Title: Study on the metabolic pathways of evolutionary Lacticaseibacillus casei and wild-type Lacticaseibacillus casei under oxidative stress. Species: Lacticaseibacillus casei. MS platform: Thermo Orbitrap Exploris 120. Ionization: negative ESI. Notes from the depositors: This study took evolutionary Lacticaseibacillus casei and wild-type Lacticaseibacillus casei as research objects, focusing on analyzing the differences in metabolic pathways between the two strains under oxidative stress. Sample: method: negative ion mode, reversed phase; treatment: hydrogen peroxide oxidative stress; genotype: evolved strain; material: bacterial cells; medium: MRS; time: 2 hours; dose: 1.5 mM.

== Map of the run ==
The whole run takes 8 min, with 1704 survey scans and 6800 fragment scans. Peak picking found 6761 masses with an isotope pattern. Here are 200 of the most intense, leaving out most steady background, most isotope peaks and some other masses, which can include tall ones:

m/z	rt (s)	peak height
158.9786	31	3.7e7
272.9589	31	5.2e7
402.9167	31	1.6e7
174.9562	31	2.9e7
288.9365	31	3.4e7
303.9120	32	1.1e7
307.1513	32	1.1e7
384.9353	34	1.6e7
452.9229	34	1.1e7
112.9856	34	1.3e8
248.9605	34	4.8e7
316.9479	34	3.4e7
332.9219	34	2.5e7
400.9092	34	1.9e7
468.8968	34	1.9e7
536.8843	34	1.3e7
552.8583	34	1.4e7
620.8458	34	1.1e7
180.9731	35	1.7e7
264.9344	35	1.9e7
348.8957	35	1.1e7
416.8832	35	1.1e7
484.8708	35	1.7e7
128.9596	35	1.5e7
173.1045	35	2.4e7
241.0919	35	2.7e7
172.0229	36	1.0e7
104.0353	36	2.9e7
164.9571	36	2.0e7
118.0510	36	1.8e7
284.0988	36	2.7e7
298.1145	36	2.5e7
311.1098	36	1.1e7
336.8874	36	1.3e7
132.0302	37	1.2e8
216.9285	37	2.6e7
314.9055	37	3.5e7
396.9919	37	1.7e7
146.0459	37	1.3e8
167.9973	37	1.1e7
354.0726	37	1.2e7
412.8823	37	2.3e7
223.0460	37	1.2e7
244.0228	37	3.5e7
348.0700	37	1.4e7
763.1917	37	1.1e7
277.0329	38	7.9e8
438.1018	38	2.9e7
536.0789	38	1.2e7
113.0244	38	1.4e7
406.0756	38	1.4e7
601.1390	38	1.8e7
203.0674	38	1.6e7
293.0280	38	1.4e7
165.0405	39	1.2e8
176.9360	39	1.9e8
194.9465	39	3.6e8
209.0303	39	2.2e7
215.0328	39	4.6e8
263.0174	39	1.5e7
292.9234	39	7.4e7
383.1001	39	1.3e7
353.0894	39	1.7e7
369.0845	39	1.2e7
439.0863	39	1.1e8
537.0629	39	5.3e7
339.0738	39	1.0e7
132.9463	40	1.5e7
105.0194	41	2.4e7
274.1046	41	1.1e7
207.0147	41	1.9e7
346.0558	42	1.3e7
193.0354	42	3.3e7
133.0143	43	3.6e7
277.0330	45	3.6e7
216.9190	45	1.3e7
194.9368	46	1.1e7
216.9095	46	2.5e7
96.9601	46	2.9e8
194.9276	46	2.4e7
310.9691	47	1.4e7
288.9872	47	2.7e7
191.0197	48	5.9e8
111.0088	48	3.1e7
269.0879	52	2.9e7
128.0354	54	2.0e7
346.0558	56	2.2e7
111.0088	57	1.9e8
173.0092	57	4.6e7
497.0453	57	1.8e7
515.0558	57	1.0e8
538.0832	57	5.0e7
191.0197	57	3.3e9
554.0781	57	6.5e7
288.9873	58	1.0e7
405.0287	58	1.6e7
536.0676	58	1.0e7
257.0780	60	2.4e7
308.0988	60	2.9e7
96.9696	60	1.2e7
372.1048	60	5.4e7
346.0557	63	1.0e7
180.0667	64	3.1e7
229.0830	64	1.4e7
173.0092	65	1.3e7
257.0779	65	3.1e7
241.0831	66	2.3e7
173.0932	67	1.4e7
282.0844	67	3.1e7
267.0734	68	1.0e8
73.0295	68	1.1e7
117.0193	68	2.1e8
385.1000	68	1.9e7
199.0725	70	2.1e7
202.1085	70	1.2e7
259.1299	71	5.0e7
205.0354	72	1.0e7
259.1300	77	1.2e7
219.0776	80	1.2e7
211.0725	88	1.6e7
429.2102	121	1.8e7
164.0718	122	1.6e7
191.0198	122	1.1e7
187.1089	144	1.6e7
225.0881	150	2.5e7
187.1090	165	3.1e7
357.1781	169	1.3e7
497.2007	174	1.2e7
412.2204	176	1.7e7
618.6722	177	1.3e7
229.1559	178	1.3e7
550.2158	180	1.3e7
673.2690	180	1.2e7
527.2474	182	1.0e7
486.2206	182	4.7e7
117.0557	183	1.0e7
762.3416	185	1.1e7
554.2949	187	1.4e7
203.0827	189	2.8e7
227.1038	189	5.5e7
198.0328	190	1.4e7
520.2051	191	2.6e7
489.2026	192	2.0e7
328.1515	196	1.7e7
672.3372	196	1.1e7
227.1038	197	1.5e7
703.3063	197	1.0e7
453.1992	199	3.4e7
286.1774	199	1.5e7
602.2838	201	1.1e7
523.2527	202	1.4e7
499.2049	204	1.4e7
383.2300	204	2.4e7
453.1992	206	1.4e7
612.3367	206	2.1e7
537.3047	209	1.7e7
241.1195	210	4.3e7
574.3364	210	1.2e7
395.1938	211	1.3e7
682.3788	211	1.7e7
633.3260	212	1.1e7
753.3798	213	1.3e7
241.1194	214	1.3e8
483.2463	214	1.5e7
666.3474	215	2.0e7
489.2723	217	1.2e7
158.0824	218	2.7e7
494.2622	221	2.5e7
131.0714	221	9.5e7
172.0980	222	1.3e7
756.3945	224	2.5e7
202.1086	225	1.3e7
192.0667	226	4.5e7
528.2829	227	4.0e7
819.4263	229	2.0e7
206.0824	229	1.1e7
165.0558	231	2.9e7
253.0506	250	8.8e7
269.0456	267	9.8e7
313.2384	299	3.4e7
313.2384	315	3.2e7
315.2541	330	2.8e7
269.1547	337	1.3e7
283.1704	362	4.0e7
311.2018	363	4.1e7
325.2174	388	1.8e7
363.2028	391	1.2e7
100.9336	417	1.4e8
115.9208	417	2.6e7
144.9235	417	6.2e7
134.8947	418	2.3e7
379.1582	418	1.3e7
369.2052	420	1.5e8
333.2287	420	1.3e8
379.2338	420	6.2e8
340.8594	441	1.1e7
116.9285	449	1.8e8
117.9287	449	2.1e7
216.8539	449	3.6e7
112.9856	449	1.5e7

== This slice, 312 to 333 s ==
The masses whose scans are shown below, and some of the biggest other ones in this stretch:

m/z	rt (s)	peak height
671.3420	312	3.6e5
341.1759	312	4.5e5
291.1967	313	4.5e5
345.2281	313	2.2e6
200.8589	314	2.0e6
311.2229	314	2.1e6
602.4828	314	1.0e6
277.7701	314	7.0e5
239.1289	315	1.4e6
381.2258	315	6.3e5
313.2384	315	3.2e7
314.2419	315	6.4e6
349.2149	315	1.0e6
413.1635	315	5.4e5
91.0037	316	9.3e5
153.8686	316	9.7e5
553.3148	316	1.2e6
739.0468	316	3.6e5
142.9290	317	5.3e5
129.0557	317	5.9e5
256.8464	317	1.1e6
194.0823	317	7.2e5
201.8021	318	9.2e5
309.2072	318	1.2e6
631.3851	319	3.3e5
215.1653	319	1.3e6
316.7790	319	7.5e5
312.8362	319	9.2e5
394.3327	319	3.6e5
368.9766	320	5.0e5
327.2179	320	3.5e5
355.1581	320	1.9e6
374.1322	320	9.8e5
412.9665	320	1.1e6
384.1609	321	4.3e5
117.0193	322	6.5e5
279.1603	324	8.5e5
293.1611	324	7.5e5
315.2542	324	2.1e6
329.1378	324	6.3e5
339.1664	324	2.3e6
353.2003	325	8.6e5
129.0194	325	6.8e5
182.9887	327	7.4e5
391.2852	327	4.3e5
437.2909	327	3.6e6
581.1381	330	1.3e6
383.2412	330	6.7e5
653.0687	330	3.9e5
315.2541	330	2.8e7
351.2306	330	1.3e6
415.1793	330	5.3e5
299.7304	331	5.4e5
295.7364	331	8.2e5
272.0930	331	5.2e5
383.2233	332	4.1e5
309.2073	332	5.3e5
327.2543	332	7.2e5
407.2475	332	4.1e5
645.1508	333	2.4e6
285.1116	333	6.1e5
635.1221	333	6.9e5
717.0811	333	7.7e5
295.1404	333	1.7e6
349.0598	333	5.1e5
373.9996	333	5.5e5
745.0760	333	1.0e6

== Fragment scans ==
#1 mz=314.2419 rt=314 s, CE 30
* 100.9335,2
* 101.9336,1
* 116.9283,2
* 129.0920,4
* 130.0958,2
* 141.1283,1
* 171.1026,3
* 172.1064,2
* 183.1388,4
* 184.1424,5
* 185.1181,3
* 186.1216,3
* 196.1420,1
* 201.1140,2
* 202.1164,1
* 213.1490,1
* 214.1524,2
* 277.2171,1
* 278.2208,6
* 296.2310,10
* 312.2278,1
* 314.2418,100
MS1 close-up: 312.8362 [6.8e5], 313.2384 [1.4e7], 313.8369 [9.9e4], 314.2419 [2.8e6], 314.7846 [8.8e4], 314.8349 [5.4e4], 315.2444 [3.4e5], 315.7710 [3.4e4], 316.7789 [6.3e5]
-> Tentative composition C18H33O4-. What was isolated is the M+1 isotope of that ion.

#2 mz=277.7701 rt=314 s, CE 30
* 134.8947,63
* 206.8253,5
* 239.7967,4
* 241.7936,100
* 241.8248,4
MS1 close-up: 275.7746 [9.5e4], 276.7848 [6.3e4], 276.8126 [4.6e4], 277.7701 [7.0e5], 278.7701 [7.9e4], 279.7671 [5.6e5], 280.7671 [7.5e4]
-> Reads as inorganic or metal-containing ion. Estimated probability 0.80.

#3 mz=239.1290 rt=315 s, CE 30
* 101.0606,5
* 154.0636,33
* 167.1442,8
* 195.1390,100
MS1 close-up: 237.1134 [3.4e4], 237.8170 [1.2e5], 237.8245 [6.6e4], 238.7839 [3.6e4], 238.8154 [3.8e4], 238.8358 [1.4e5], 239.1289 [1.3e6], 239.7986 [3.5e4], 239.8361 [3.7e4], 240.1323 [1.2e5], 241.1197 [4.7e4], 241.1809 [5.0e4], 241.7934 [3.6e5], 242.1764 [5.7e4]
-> Likely formula C13H20O4 ([M-H]-, ion C13H19O4-). Estimated probability 0.99.
Annotated peaks: 101.0606 C5H9O2- (loss of C8H10O2) | 154.0636 C8H10O3-• | 167.1442 C11H19O- (loss of C2O3) | 195.1390 C12H19O2- (loss of CO2)
Possible structures for C13H20O4 [M-H]- (probability): CC(C)CC(=O)C1=C(O)C(CC(C)C)OC1=O, p=0.07 | CC(C)(C)C(=O)C1(O)OC(=O)C=C1C(C)(C)C (in silico), p=0.07 | not listed, p=0.86

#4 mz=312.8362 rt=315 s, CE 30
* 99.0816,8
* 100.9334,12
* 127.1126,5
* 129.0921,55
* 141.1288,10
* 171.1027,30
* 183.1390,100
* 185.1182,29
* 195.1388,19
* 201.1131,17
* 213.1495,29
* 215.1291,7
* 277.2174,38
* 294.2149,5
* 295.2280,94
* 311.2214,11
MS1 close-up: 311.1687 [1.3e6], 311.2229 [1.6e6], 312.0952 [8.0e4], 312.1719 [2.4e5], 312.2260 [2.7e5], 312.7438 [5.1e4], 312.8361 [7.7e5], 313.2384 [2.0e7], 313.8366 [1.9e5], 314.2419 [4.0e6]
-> Reads as inorganic or metal-containing ion. A better scan would help confirm this. Estimated probability 0.78. The spectrum may be mixed.

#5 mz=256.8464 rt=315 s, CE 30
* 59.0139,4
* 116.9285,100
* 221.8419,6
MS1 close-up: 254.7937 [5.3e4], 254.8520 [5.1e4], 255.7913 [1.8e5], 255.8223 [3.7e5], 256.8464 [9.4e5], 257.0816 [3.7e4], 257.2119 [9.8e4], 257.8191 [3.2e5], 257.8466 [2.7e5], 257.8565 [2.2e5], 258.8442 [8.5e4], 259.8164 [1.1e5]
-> Reads as inorganic or metal-containing ion. Estimated probability 0.80.

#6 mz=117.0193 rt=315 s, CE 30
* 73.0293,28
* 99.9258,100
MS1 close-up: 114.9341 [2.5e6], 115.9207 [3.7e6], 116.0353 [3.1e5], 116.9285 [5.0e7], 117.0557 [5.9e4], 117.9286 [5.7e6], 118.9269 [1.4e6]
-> Composition C4H5O4-; not identified further. The spectrum may be mixed.

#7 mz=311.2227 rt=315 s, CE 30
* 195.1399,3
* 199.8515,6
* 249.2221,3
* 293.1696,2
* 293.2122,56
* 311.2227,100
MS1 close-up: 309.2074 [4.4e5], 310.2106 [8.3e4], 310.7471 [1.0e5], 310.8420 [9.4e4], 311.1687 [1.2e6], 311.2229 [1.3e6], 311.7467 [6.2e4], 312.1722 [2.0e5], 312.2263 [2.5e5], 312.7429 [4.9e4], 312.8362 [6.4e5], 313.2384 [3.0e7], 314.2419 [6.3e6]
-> Likely formula C18H32O4 ([M-H]-, ion C18H31O4-). Estimated probability 0.96. The spectrum may be mixed.
Annotated peaks: 195.1399 C12H19O2- (loss of C6H12O2) | 249.2221 C17H29O- (loss of CH2O3) | 293.2122 C18H29O3- (loss of H2O) | 311.2227 C18H31O4- (precursor)

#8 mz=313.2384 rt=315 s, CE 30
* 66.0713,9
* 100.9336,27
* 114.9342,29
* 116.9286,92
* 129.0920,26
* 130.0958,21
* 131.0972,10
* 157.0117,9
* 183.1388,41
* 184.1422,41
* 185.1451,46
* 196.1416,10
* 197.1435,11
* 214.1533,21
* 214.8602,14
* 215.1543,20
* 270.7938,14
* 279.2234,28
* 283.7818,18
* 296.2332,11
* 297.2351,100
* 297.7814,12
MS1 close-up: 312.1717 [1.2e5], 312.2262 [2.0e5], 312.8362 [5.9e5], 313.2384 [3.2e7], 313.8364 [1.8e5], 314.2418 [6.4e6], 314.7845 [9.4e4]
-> Likely formula C18H34O4 ([M-H]-, ion C18H33O4-). Much of the strong signal is not assigned to this ion.

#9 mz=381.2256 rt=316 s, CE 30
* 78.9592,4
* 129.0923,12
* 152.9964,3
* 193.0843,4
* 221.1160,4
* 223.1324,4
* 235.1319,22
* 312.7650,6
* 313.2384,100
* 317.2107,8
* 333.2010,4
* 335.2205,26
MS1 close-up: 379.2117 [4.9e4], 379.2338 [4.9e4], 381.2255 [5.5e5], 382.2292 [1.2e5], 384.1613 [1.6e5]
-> Appears at about the same time as scan 8, and the two masses fit one molecule, C18H34O4, as [M-H]- there and [M-H+HCOONa]- here. Without that clue: Losses from the precursor: CH2O2 to 335.2205. By mass alone: 129.0923 C7H13O2-.

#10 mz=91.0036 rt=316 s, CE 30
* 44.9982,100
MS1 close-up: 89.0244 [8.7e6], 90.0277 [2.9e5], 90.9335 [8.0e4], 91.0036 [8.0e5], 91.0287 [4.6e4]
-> Composition C2H3O4-; not identified further. A better scan would help confirm this. Estimated probability 0.96.
Annotated peaks: 44.9982 CHO2- (loss of CH2O2)

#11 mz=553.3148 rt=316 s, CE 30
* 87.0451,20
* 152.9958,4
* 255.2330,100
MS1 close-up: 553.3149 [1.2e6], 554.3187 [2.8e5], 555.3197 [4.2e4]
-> Tentative composition C26H50O10P-.
Annotated peaks: 87.0451 C4H7O2- | 255.2330 C16H31O2-

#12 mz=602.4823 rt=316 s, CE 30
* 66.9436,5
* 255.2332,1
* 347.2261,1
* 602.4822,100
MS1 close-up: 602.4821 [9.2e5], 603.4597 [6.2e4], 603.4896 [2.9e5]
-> Tentative composition C34H68NO5S-.

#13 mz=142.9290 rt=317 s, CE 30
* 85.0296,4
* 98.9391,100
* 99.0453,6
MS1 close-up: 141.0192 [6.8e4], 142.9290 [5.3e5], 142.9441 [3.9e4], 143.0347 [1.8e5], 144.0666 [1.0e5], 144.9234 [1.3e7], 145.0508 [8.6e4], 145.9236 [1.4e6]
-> Reads as inorganic or metal-containing ion. Estimated probability 0.80.

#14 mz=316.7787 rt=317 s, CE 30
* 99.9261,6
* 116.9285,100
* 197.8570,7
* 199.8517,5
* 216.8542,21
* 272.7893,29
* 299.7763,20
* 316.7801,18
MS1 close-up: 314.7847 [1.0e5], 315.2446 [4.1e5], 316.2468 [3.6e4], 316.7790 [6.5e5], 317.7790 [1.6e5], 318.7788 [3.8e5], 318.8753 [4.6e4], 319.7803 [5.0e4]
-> Reads as inorganic or metal-containing ion. Estimated probability 0.80.

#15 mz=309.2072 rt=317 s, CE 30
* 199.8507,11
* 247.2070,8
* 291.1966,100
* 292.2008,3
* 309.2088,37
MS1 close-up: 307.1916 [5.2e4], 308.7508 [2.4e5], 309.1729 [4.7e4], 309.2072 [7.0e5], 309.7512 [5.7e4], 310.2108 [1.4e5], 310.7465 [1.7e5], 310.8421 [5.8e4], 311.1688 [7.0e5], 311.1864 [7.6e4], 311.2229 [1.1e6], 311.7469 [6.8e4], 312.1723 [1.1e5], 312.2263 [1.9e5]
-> A weak lead: FA 18:3;O2, C18H30O4, [M-H]-. Estimated probability 0.50.
Annotated peaks: 247.2070 C17H27O- (loss of CH2O3) | 291.1966 C18H27O3- (loss of H2O) | 309.2088 C18H29O4- (precursor)

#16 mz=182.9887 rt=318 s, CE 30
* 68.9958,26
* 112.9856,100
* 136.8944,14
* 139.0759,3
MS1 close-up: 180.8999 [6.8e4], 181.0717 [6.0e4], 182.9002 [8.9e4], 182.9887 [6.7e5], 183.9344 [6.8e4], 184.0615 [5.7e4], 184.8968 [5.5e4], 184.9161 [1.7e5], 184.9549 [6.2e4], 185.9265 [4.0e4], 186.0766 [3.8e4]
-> Reads as inorganic or metal-containing ion. Estimated probability 0.80.

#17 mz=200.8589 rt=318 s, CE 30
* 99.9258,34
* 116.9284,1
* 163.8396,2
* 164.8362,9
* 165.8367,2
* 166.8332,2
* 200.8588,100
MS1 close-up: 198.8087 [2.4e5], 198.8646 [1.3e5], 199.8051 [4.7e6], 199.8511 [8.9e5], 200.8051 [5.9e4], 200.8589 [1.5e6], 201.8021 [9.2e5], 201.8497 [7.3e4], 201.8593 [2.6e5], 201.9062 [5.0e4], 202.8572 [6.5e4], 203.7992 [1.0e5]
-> Reads as inorganic or metal-containing ion. Estimated probability 0.80.

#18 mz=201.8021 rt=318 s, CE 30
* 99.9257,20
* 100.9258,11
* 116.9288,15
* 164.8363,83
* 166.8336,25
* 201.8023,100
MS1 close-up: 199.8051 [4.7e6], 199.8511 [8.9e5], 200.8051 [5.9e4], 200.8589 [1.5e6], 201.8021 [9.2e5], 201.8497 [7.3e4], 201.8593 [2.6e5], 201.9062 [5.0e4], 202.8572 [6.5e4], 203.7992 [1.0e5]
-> Reads as inorganic or metal-containing ion. Estimated probability 0.80.

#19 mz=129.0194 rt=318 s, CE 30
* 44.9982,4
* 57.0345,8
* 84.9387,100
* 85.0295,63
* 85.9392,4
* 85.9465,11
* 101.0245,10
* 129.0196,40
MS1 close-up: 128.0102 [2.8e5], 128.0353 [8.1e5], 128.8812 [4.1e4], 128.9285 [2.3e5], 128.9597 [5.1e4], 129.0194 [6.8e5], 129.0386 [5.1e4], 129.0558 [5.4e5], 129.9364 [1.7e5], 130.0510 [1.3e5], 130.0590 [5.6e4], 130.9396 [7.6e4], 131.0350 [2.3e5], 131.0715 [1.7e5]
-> Likely formula C5H6O4 ([M-H]-, ion C5H5O4-). The spectrum may be mixed.

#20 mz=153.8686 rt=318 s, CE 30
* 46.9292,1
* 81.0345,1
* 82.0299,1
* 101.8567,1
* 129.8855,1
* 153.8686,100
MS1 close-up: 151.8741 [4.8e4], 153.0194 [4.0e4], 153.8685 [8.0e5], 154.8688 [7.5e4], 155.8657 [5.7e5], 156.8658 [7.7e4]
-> Reads as inorganic or metal-containing ion. Estimated probability 0.65.

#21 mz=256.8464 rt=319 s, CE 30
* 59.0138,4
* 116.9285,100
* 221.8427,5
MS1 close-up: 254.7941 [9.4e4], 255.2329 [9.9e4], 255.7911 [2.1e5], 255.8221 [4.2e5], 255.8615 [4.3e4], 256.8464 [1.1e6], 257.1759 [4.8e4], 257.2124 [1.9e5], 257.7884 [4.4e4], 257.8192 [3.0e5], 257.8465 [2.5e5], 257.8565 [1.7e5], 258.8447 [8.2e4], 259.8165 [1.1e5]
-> Reads as inorganic or metal-containing ion. Estimated probability 0.80.

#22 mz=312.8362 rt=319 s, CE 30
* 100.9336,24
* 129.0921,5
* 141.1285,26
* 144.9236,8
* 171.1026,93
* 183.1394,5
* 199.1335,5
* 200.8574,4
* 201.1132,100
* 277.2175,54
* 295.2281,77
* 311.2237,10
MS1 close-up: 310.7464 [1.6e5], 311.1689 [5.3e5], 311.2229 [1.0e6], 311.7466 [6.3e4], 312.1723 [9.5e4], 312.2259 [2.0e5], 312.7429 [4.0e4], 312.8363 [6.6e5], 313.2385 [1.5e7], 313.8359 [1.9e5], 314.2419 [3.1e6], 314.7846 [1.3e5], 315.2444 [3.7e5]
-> Reads as inorganic or metal-containing ion. A better scan would help confirm this. Estimated probability 0.78. The spectrum may be mixed.

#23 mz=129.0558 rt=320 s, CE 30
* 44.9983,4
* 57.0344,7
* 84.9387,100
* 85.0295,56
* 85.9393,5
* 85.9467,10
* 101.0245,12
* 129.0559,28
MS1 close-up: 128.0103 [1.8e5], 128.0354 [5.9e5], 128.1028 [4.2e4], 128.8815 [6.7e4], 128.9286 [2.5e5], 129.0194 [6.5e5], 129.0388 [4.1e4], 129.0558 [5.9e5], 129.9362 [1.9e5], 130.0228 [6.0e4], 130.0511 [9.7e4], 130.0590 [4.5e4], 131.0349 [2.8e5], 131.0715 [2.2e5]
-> Composition C6H9O3-; not identified further. The spectrum may be mixed.

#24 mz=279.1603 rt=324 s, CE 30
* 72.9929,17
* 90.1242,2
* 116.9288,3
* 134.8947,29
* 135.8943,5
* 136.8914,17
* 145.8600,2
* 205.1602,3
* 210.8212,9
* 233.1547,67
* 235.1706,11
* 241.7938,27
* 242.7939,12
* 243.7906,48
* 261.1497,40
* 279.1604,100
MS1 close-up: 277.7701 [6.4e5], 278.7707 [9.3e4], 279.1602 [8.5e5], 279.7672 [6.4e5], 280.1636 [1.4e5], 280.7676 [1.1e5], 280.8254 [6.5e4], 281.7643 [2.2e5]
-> Composition C16H23O4-; not identified further.

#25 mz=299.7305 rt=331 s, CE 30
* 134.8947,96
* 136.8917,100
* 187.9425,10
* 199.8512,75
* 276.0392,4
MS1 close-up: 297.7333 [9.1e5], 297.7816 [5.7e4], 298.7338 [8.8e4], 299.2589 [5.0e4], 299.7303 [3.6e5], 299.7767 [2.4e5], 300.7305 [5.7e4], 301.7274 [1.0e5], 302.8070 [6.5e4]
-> Reads as inorganic or metal-containing ion. Estimated probability 0.80.

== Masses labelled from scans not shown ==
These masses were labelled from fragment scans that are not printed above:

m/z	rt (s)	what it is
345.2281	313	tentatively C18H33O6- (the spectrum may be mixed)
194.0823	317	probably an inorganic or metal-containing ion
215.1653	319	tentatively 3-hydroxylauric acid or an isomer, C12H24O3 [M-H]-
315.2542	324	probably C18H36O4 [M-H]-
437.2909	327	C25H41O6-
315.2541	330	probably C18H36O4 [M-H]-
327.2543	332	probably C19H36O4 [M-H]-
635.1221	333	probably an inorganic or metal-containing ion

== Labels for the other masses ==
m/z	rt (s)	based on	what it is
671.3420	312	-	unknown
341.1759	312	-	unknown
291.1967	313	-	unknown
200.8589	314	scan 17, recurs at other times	probably an inorganic or metal-containing ion (perhaps background, or a peak's tail)
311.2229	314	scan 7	probably C18H32O4 [M-H]- (the spectrum may be mixed)
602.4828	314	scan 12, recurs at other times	tentatively C34H68NO5S- (perhaps background, or a peak's tail)
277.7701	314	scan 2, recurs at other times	probably an inorganic or metal-containing ion (perhaps background, or a peak's tail)
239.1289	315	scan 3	probably C13H20O4 [M-H]-
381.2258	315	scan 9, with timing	probably [M-H+HCOONa]- of the molecule that gives 313.2384 (C18H34O4)
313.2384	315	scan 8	probably C18H34O4 [M-H]- (the spectrum may be mixed)
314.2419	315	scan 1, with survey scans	probably an isotope peak of 313.2384
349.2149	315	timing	probably [M+Cl]- of the molecule that gives 313.2384 (C18H34O4)
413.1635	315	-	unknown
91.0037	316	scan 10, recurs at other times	probably C2H3O4- (perhaps background, or a peak's tail)
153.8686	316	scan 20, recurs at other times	probably an inorganic or metal-containing ion (perhaps background, or a peak's tail)
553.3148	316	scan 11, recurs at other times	tentatively C26H50O10P- (perhaps background, or a peak's tail)
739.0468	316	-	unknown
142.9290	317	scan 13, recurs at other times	probably an inorganic or metal-containing ion (perhaps background, or a peak's tail)
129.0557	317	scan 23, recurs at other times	probably C6H9O3- (the spectrum may be mixed) (perhaps background, or a peak's tail)
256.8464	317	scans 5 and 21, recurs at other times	probably an inorganic or metal-containing ion (perhaps background, or a peak's tail)
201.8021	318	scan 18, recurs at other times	probably an inorganic or metal-containing ion (perhaps background, or a peak's tail)
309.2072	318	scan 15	tentatively FA 18:3;O2, C18H30O4 [M-H]-
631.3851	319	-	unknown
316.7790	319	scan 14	probably an inorganic or metal-containing ion
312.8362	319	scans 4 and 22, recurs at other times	probably an inorganic or metal-containing ion (perhaps background, or a peak's tail)
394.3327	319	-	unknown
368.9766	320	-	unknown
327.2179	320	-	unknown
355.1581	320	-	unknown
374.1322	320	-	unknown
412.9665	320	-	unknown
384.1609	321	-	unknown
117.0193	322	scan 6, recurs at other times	probably C4H5O4- (the spectrum may be mixed) (perhaps background, or a peak's tail)
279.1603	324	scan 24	probably C16H23O4-
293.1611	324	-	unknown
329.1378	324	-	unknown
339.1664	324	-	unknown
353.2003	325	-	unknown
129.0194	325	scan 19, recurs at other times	probably C5H6O4 [M-H]- (the spectrum may be mixed) (perhaps background, or a peak's tail)
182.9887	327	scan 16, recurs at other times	probably an inorganic or metal-containing ion (perhaps background, or a peak's tail)
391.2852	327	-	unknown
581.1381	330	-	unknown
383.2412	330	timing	probably [M-H+HCOONa]- of the molecule that gives 315.2541 (C18H36O4)
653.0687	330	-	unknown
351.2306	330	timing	probably [M+Cl]- of the molecule that gives 315.2541 (C18H36O4)
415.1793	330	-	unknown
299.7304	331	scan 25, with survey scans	probably an isotope peak of 297.7333
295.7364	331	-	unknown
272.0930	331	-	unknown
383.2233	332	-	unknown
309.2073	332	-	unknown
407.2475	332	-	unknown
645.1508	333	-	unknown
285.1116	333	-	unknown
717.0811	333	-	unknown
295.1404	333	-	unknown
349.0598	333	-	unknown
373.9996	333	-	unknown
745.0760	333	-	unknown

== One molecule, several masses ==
- At 315 s, 3 masses probably come from one molecule, C18H34O4: 313.2384 [M-H]-, 349.2149 [M+Cl]- and 381.2258 [M-H+HCOONa]-.
- At 330 s, 3 masses probably come from one molecule, C18H36O4: 315.2541 [M-H]-, 351.2306 [M+Cl]- and 383.2412 [M-H+HCOONa]-.